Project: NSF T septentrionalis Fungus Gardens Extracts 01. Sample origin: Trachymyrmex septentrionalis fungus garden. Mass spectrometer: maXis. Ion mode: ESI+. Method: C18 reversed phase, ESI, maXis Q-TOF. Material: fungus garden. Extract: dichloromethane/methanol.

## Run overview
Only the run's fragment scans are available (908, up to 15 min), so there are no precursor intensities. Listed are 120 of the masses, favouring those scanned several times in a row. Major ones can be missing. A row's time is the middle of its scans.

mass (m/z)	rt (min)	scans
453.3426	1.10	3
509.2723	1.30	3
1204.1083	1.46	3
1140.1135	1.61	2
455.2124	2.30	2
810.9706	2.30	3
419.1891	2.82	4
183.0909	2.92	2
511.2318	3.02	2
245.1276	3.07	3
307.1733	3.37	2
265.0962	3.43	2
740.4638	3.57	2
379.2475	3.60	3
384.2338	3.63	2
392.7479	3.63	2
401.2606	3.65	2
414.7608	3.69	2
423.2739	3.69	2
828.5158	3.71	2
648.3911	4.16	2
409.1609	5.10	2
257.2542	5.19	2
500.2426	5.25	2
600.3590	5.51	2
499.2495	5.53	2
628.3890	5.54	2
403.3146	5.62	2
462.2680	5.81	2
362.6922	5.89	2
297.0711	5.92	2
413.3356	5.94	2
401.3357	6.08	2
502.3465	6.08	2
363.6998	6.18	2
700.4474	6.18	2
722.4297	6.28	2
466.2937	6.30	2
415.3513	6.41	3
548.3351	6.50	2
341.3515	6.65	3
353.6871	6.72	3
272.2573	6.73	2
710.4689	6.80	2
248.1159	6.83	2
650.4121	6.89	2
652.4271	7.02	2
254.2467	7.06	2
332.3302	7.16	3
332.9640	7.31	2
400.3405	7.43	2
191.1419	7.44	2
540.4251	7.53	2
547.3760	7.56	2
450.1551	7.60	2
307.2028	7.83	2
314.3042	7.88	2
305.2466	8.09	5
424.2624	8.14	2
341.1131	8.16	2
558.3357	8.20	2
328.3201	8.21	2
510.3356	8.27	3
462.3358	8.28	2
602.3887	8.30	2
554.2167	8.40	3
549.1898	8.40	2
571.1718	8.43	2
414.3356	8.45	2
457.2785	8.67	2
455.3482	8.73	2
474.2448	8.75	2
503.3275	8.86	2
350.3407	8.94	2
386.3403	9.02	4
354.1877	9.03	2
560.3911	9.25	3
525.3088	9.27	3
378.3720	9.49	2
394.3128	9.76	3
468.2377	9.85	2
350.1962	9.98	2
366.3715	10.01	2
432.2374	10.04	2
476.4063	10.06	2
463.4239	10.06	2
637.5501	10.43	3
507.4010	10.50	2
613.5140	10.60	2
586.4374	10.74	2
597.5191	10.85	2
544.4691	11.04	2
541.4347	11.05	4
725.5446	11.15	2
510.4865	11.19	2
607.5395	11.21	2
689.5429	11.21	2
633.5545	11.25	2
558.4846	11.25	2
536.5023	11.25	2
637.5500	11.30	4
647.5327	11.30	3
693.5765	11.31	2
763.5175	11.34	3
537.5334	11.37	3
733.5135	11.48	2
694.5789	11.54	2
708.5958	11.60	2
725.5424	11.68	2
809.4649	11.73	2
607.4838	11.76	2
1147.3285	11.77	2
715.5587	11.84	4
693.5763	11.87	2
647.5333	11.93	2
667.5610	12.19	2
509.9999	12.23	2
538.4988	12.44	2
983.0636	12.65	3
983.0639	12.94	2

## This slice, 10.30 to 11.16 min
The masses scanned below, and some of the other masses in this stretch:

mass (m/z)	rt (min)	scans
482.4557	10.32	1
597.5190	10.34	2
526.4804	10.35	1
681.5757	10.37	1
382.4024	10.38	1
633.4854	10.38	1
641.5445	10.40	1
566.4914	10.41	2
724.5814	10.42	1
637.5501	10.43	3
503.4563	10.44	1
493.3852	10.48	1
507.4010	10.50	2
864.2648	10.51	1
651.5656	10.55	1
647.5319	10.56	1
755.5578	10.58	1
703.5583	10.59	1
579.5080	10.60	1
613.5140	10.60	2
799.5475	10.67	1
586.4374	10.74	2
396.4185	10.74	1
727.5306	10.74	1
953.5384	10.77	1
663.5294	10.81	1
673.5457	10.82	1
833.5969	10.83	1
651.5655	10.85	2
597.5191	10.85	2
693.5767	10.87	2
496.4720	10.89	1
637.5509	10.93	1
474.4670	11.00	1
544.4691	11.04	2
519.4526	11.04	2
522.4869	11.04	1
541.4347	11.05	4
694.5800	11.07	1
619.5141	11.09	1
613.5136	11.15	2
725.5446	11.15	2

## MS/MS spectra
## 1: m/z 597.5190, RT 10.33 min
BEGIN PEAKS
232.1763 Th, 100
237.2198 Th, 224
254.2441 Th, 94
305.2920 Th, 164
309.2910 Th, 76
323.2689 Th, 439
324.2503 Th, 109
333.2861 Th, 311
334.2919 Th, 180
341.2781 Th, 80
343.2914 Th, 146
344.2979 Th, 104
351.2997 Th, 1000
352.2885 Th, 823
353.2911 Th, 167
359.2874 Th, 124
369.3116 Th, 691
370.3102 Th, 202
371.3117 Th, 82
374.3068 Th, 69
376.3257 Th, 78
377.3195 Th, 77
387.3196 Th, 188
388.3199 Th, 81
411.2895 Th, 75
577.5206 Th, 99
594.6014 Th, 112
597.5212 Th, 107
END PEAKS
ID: Ion formula probably C35H69N2O5+. The call may need more than this one scan. Confidence 0.69.
Peak assignments:
- m/z 309.2910 C19H37N2O+
- m/z 323.2689 C19H35N2O2+
- m/z 341.2781 C19H37N2O3+
- m/z 351.2997 C21H39N2O2+
- m/z 369.3116 C21H41N2O3+
- m/z 387.3196 C21H43N2O4+
- m/z 597.5212 precursor

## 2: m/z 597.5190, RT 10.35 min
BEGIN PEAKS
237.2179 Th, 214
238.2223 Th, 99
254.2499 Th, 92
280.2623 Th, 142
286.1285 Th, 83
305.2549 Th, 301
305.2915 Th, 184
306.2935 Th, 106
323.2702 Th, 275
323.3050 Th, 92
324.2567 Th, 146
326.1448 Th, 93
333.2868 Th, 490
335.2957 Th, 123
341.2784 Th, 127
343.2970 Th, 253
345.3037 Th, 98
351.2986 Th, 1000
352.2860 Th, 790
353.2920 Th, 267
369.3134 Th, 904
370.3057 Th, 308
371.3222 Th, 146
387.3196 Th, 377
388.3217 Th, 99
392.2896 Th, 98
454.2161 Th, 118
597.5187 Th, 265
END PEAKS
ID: Ion C35H69N2O5+, likely [M+H]+ of C35H68N2O5; structure open. Confidence 0.93. Likely class: Carboxylic acids and derivatives.
Peak assignments:
- m/z 280.2623 C18H34NO+
- m/z 323.2702 C19H35N2O2+
- m/z 323.3050 C20H39N2O+
- m/z 324.2567 C22H32N2+•
- m/z 335.2957 C22H39O2+
- m/z 341.2784 C19H37N2O3+
- m/z 351.2986 C21H39N2O2+
- m/z 352.2860 C21H38NO3+
- m/z 387.3196 C21H43N2O4+
- m/z 597.5187 precursor

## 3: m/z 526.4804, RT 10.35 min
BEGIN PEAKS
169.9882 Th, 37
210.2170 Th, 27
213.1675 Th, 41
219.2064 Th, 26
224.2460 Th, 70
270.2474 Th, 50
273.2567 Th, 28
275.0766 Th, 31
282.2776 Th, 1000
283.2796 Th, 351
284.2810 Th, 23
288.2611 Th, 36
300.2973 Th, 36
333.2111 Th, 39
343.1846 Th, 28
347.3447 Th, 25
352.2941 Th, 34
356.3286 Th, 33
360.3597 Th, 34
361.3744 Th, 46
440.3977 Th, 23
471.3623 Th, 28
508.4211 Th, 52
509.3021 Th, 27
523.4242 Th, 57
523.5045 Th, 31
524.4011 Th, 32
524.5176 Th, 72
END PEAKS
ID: Ion formula probably C32H64NO4+. A better scan would help confirm this. Confidence 0.81.
Peak assignments:
- m/z 282.2776 C18H36NO+

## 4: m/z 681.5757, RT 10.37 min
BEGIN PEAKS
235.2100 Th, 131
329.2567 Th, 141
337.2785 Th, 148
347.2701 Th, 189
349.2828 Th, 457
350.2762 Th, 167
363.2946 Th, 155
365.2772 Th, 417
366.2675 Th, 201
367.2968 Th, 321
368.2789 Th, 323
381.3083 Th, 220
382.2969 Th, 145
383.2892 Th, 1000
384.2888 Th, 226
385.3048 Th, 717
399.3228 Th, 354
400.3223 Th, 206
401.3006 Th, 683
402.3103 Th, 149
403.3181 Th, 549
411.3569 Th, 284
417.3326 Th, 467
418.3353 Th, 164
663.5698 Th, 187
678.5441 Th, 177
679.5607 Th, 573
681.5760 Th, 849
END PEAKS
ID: Ion formula probably C40H77N2O6+. A better scan would help confirm this. Confidence 0.80.
Chance of each structure for C40H76N2O6 [M+H]+:
- CCCCCCCCCCCCCC(CC(=O)NC(CCCN)C(=O)O)OC(=O)C(O)CCCCCCCCC1CC1CCCCCC, p=0.13
- CCCCCCCCCCCCCC(CC(=O)NC(CCCN)C(=O)O)OC(=O)CC(O)CCCCCCCC1CC1CCCCCC, p=0.04
- not listed, p=0.83
Peak assignments:
- m/z 347.2701 C21H35N2O2+
- m/z 366.2675 C24H34N2O+•
- m/z 367.2968 C21H39N2O3+
- m/z 368.2789 C21H38NO4+
- m/z 383.2892 C21H39N2O4+
- m/z 385.3048 C21H41N2O4+
- m/z 399.3228 C22H43N2O4+
- m/z 401.3006 C21H41N2O5+
- m/z 403.3181 C21H43N2O5+
- m/z 411.3569 C24H47N2O3+
- m/z 417.3326 C22H45N2O5+
- m/z 681.5760 precursor

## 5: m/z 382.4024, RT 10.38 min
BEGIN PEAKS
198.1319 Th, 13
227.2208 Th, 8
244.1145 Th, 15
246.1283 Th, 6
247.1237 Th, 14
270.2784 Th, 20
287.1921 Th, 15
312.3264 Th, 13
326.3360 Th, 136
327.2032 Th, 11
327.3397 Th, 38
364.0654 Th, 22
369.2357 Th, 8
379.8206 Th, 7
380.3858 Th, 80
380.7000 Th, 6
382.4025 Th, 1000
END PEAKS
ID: Ion formula probably C25H52NO+. A better scan would help confirm this.

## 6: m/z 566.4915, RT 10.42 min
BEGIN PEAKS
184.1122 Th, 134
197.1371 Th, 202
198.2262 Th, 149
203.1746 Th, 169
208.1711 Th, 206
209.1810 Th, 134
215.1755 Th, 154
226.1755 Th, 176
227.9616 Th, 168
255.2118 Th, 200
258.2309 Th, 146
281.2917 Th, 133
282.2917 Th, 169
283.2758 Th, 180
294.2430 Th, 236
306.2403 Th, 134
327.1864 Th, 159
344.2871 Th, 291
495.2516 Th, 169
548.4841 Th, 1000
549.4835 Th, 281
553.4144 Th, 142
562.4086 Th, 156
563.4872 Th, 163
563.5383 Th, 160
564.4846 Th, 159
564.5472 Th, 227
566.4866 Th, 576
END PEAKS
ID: Tentative formulas, best first: C38H64NO2+, score 0.38. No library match.

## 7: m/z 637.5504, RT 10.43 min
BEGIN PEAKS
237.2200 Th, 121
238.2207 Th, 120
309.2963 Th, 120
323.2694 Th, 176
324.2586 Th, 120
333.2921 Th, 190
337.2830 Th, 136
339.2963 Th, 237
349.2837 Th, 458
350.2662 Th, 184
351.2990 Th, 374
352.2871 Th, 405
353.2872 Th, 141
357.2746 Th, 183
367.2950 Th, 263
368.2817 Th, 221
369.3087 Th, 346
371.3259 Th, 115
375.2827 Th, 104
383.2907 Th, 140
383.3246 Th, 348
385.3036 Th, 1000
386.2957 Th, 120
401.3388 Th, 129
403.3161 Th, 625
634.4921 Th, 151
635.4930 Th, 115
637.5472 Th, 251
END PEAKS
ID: Ion formula probably C38H73N2O5+.

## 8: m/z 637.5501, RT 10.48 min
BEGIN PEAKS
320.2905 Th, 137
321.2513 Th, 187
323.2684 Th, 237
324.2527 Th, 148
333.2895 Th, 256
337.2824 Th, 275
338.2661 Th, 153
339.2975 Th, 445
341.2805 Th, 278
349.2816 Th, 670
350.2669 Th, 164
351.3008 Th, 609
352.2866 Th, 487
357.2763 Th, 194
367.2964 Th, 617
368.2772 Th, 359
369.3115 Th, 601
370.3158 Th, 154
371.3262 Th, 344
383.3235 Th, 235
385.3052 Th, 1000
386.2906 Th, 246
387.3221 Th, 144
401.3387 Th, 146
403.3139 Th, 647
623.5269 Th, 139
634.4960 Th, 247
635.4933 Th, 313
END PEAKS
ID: Ion C38H73N2O5+, likely [M+H]+ of C38H72N2O5; structure open. Confidence 0.70.
Peak assignments:
- m/z 323.2684 C19H35N2O2+
- m/z 324.2527 C19H34NO3+
- m/z 333.2895 C21H37N2O+
- m/z 341.2805 C19H37N2O3+
- m/z 351.3008 C21H39N2O2+
- m/z 367.2964 C21H39N2O3+
- m/z 369.3115 C21H41N2O3+
- m/z 371.3262 C21H43N2O3+
- m/z 385.3052 C21H41N2O4+
- m/z 386.2906 C21H40NO5+
- m/z 387.3221 C21H43N2O4+
- m/z 401.3387 C22H45N2O4+

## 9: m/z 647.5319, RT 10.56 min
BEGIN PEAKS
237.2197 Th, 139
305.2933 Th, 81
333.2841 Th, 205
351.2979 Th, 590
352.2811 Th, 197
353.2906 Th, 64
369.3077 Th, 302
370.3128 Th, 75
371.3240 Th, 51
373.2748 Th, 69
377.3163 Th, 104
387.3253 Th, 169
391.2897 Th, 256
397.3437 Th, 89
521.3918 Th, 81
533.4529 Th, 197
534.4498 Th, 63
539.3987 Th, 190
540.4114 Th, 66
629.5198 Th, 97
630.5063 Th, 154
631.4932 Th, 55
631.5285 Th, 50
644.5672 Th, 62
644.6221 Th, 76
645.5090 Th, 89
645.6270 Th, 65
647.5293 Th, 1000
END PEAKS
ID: Ion formula probably C37H72N2NaO5+. This ion alone may not settle the call. Confidence 0.74.
Peak assignments:
- m/z 237.2197 C14H30NaO+
- m/z 351.2979 C19H40N2NaO2+
- m/z 352.2811 C19H39NNaO3+
- m/z 369.3077 C19H42N2NaO3+
- m/z 377.3163 C23H41N2O2+
- m/z 521.3918 C28H54N2NaO5+
- m/z 533.4529 C32H62NaO4+
- m/z 629.5198 C37H70N2NaO4+
- m/z 630.5063 C37H69NNaO5+
- m/z 647.5293 precursor

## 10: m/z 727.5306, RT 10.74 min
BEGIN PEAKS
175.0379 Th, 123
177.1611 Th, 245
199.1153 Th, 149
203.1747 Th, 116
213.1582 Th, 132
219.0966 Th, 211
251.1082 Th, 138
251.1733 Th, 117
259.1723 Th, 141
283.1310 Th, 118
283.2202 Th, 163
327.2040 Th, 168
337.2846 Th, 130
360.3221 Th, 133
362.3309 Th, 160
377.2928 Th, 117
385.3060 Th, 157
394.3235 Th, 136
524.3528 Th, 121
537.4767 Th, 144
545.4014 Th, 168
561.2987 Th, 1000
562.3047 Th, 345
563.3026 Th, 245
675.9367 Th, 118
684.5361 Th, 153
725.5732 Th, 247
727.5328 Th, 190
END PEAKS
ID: Ion formula probably C37H77NO10P+. The selected precursor is its M+1 isotope peak.

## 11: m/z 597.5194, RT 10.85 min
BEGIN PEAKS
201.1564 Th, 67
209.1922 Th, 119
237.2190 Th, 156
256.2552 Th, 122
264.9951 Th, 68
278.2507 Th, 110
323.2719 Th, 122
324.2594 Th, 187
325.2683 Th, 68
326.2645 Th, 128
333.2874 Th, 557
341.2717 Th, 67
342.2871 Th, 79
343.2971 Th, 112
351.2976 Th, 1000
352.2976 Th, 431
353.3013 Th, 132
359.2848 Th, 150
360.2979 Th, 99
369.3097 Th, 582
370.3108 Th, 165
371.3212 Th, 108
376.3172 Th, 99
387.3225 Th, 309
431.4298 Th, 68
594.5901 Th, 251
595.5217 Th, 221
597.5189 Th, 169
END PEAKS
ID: The ion is C35H69N2O5+.

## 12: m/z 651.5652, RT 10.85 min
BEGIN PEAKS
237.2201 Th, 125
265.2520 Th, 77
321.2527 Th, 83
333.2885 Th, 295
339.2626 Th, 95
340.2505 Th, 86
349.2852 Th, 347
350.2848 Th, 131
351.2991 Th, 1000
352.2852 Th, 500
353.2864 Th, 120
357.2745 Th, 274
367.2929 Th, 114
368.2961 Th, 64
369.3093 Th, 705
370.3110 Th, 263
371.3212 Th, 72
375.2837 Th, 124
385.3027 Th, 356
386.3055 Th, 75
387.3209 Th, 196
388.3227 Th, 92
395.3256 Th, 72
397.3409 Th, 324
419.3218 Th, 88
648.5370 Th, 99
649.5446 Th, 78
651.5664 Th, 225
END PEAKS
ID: Ion C39H75N2O5+, likely [M+H]+ of C39H74N2O5; structure open. Confidence 0.93. Likely class: Carboxylic acids and derivatives.
Chance of each structure for C39H74N2O5 [M+H]+:
- CCCCCCCCC=CCCCCCCCC(=O)OC(CCCCCCCCCCCCC)CC(=O)NC(CCCN)C(=O)O (in silico), p=0.08
- CCCCCCCCC=CCCCCCCCC(=O)OC(CCCCCCCC)CCCCCCC(=O)NC(CCCN)C(=O)O, p=0.07
- not listed, p=0.85
Peak assignments:
- m/z 237.2201 C16H29O+
- m/z 265.2520 C18H33O+
- m/z 321.2527 C19H33N2O2+
- m/z 333.2885 C21H37N2O+
- m/z 339.2626 C19H35N2O3+
- m/z 349.2852 C21H37N2O2+
- m/z 350.2848 C25H36N+
- m/z 351.2991 C21H39N2O2+
- m/z 352.2852 C21H38NO3+
- m/z 357.2745 C19H37N2O4+
- m/z 369.3093 C21H41N2O3+
- m/z 375.2837 C19H39N2O5+
- m/z 387.3209 C21H43N2O4+
- m/z 395.3256 C23H43N2O3+
- m/z 397.3409 C23H45N2O3+
- m/z 651.5664 precursor

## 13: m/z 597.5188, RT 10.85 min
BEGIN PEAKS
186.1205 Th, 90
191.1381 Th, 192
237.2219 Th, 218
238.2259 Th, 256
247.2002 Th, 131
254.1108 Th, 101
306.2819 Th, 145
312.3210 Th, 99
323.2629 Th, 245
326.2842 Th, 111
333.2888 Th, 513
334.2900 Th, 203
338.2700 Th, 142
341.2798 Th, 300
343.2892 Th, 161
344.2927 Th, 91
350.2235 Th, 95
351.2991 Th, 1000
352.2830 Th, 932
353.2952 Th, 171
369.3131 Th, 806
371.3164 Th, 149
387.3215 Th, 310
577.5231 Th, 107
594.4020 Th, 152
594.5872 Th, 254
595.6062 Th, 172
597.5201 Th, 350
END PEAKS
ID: The ion is C35H69N2O5+. A better scan would help confirm this.

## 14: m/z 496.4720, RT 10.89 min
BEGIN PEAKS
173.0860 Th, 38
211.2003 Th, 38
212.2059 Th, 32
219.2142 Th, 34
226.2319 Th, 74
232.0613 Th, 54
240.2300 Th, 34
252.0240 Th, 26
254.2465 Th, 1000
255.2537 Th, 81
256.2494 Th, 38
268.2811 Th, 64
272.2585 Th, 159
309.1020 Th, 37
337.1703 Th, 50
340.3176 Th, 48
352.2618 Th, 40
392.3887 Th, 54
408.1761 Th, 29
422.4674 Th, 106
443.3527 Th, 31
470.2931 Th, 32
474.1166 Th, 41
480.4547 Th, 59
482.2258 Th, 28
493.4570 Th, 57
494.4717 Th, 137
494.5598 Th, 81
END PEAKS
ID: The ion is C31H62NO3+. Confidence 0.91.
Peak assignments:
- m/z 254.2465 C16H32NO+
- m/z 272.2585 C16H34NO2+
- m/z 392.3887 C26H50NO+

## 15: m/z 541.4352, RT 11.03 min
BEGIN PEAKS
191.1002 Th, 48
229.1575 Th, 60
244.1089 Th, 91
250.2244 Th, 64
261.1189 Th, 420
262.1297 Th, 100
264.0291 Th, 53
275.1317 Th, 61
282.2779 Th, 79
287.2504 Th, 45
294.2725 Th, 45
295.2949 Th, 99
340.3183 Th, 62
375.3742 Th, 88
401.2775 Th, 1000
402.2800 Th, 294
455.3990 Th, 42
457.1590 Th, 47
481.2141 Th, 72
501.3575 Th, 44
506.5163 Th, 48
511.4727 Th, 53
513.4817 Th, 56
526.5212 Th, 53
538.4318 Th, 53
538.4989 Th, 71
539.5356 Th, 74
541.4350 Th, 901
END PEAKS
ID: Ion formula probably C30H63NaO4P+. A better scan would help confirm this. Confidence 0.69.
Peak assignments:
- m/z 401.2775 C20H43NaO4P+
- m/z 541.4350 precursor

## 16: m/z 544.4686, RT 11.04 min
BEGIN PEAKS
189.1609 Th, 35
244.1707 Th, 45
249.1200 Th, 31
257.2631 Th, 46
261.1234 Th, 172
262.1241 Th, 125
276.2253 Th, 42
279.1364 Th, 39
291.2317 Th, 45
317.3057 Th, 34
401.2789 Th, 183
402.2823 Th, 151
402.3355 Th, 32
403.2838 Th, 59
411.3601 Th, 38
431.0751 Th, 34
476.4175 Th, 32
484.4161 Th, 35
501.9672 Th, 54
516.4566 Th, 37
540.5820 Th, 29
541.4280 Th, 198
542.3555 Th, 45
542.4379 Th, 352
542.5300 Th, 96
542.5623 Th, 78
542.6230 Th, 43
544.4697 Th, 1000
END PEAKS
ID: Ion formula probably C33H63NNaO3+. This ion alone may not settle the call.

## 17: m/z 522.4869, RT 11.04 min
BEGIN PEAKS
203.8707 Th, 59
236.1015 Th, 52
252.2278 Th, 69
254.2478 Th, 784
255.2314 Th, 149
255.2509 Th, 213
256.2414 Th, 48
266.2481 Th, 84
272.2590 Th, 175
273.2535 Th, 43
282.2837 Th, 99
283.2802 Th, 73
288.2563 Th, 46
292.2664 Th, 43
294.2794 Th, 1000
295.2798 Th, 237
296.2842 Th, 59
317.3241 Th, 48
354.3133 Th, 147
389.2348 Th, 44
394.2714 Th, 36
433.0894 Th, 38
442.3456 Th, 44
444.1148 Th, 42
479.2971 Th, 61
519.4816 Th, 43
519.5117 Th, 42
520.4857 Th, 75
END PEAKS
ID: Probably Cer 33:2;O2, C33H63NO3, as [M+H]+. Confidence 0.74.
Peak assignments:
- m/z 254.2478 C16H32NO+
- m/z 255.2314 C16H31O2+
- m/z 266.2481 C17H32NO+
- m/z 272.2590 C16H34NO2+
- m/z 294.2794 C19H36NO+

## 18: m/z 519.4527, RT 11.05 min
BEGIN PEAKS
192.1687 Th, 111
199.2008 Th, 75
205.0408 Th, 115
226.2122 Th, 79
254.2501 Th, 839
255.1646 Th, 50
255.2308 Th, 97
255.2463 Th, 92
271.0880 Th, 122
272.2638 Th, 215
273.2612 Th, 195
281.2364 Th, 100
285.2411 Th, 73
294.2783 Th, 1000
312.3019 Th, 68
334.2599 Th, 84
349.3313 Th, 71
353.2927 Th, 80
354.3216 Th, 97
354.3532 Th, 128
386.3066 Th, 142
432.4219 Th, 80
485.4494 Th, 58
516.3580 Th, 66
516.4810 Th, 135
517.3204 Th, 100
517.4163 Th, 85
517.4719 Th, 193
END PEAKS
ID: Ion formula probably C30H64O4P+. This ion alone may not settle the call.

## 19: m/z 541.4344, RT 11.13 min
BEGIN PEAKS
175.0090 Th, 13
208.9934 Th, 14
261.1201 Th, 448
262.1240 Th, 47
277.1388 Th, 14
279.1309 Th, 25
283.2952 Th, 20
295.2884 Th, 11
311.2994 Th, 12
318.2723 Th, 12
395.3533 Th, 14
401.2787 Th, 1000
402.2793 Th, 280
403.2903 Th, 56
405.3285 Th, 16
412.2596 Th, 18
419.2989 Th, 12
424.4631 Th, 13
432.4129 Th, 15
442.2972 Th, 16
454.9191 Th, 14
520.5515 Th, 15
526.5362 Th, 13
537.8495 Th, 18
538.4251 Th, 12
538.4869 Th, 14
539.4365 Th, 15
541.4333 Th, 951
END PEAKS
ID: Ion formula probably C30H63NaO4P+. A better scan would help confirm this. Confidence 0.69.
Peak assignments:
- m/z 401.2787 C20H43NaO4P+
- m/z 541.4333 precursor

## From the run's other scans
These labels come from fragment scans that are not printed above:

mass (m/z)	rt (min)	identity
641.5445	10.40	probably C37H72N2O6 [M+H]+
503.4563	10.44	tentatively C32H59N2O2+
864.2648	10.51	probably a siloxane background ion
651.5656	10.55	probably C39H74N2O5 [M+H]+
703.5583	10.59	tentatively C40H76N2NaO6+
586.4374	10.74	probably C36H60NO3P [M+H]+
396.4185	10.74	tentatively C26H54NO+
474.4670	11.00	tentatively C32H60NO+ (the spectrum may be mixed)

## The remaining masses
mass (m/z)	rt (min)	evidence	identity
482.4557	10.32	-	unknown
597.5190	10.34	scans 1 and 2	probably C35H68N2O5 [M+H]+
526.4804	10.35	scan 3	tentatively C32H64NO4+
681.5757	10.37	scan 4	tentatively C40H77N2O6+
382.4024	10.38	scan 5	tentatively C25H52NO+
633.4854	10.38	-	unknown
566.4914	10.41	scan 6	unknown
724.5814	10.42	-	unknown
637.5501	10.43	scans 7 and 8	probably C38H72N2O5 [M+H]+
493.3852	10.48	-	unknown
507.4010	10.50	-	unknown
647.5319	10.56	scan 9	tentatively C37H72N2NaO5+
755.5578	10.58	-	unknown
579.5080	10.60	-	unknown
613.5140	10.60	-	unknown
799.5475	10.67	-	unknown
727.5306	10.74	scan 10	perhaps an isotope peak of C37H77NO10P+
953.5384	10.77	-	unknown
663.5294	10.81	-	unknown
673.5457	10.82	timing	probably [M+Na]+ of the molecule that gives 651.5655 (C39H74N2O5)
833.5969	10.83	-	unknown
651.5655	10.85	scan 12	probably C39H74N2O5 [M+H]+
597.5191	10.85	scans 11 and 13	probably C35H69N2O5+
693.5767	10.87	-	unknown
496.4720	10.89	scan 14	C31H62NO3+
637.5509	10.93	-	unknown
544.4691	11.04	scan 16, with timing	probably [M+Na]+ of the molecule that gives 522.4869 (likely Cer 33:2;O2)
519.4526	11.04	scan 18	tentatively C30H64O4P+
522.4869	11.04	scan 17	likely Cer 33:2;O2, C33H63NO3 [M+H]+
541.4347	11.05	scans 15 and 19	tentatively C30H63NaO4P+
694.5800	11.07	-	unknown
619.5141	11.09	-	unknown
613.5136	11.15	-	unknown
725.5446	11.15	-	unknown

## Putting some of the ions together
- At 10.85 min, 2 masses probably come from one molecule, C39H74N2O5: 651.5655 [M+H]+ and 673.5457 [M+Na]+.
- At 11.04 min, 2 masses probably come from one molecule, likely Cer 33:2;O2 (C33H63NO3): 522.4869 [M+H]+ and 544.4691 [M+Na]+.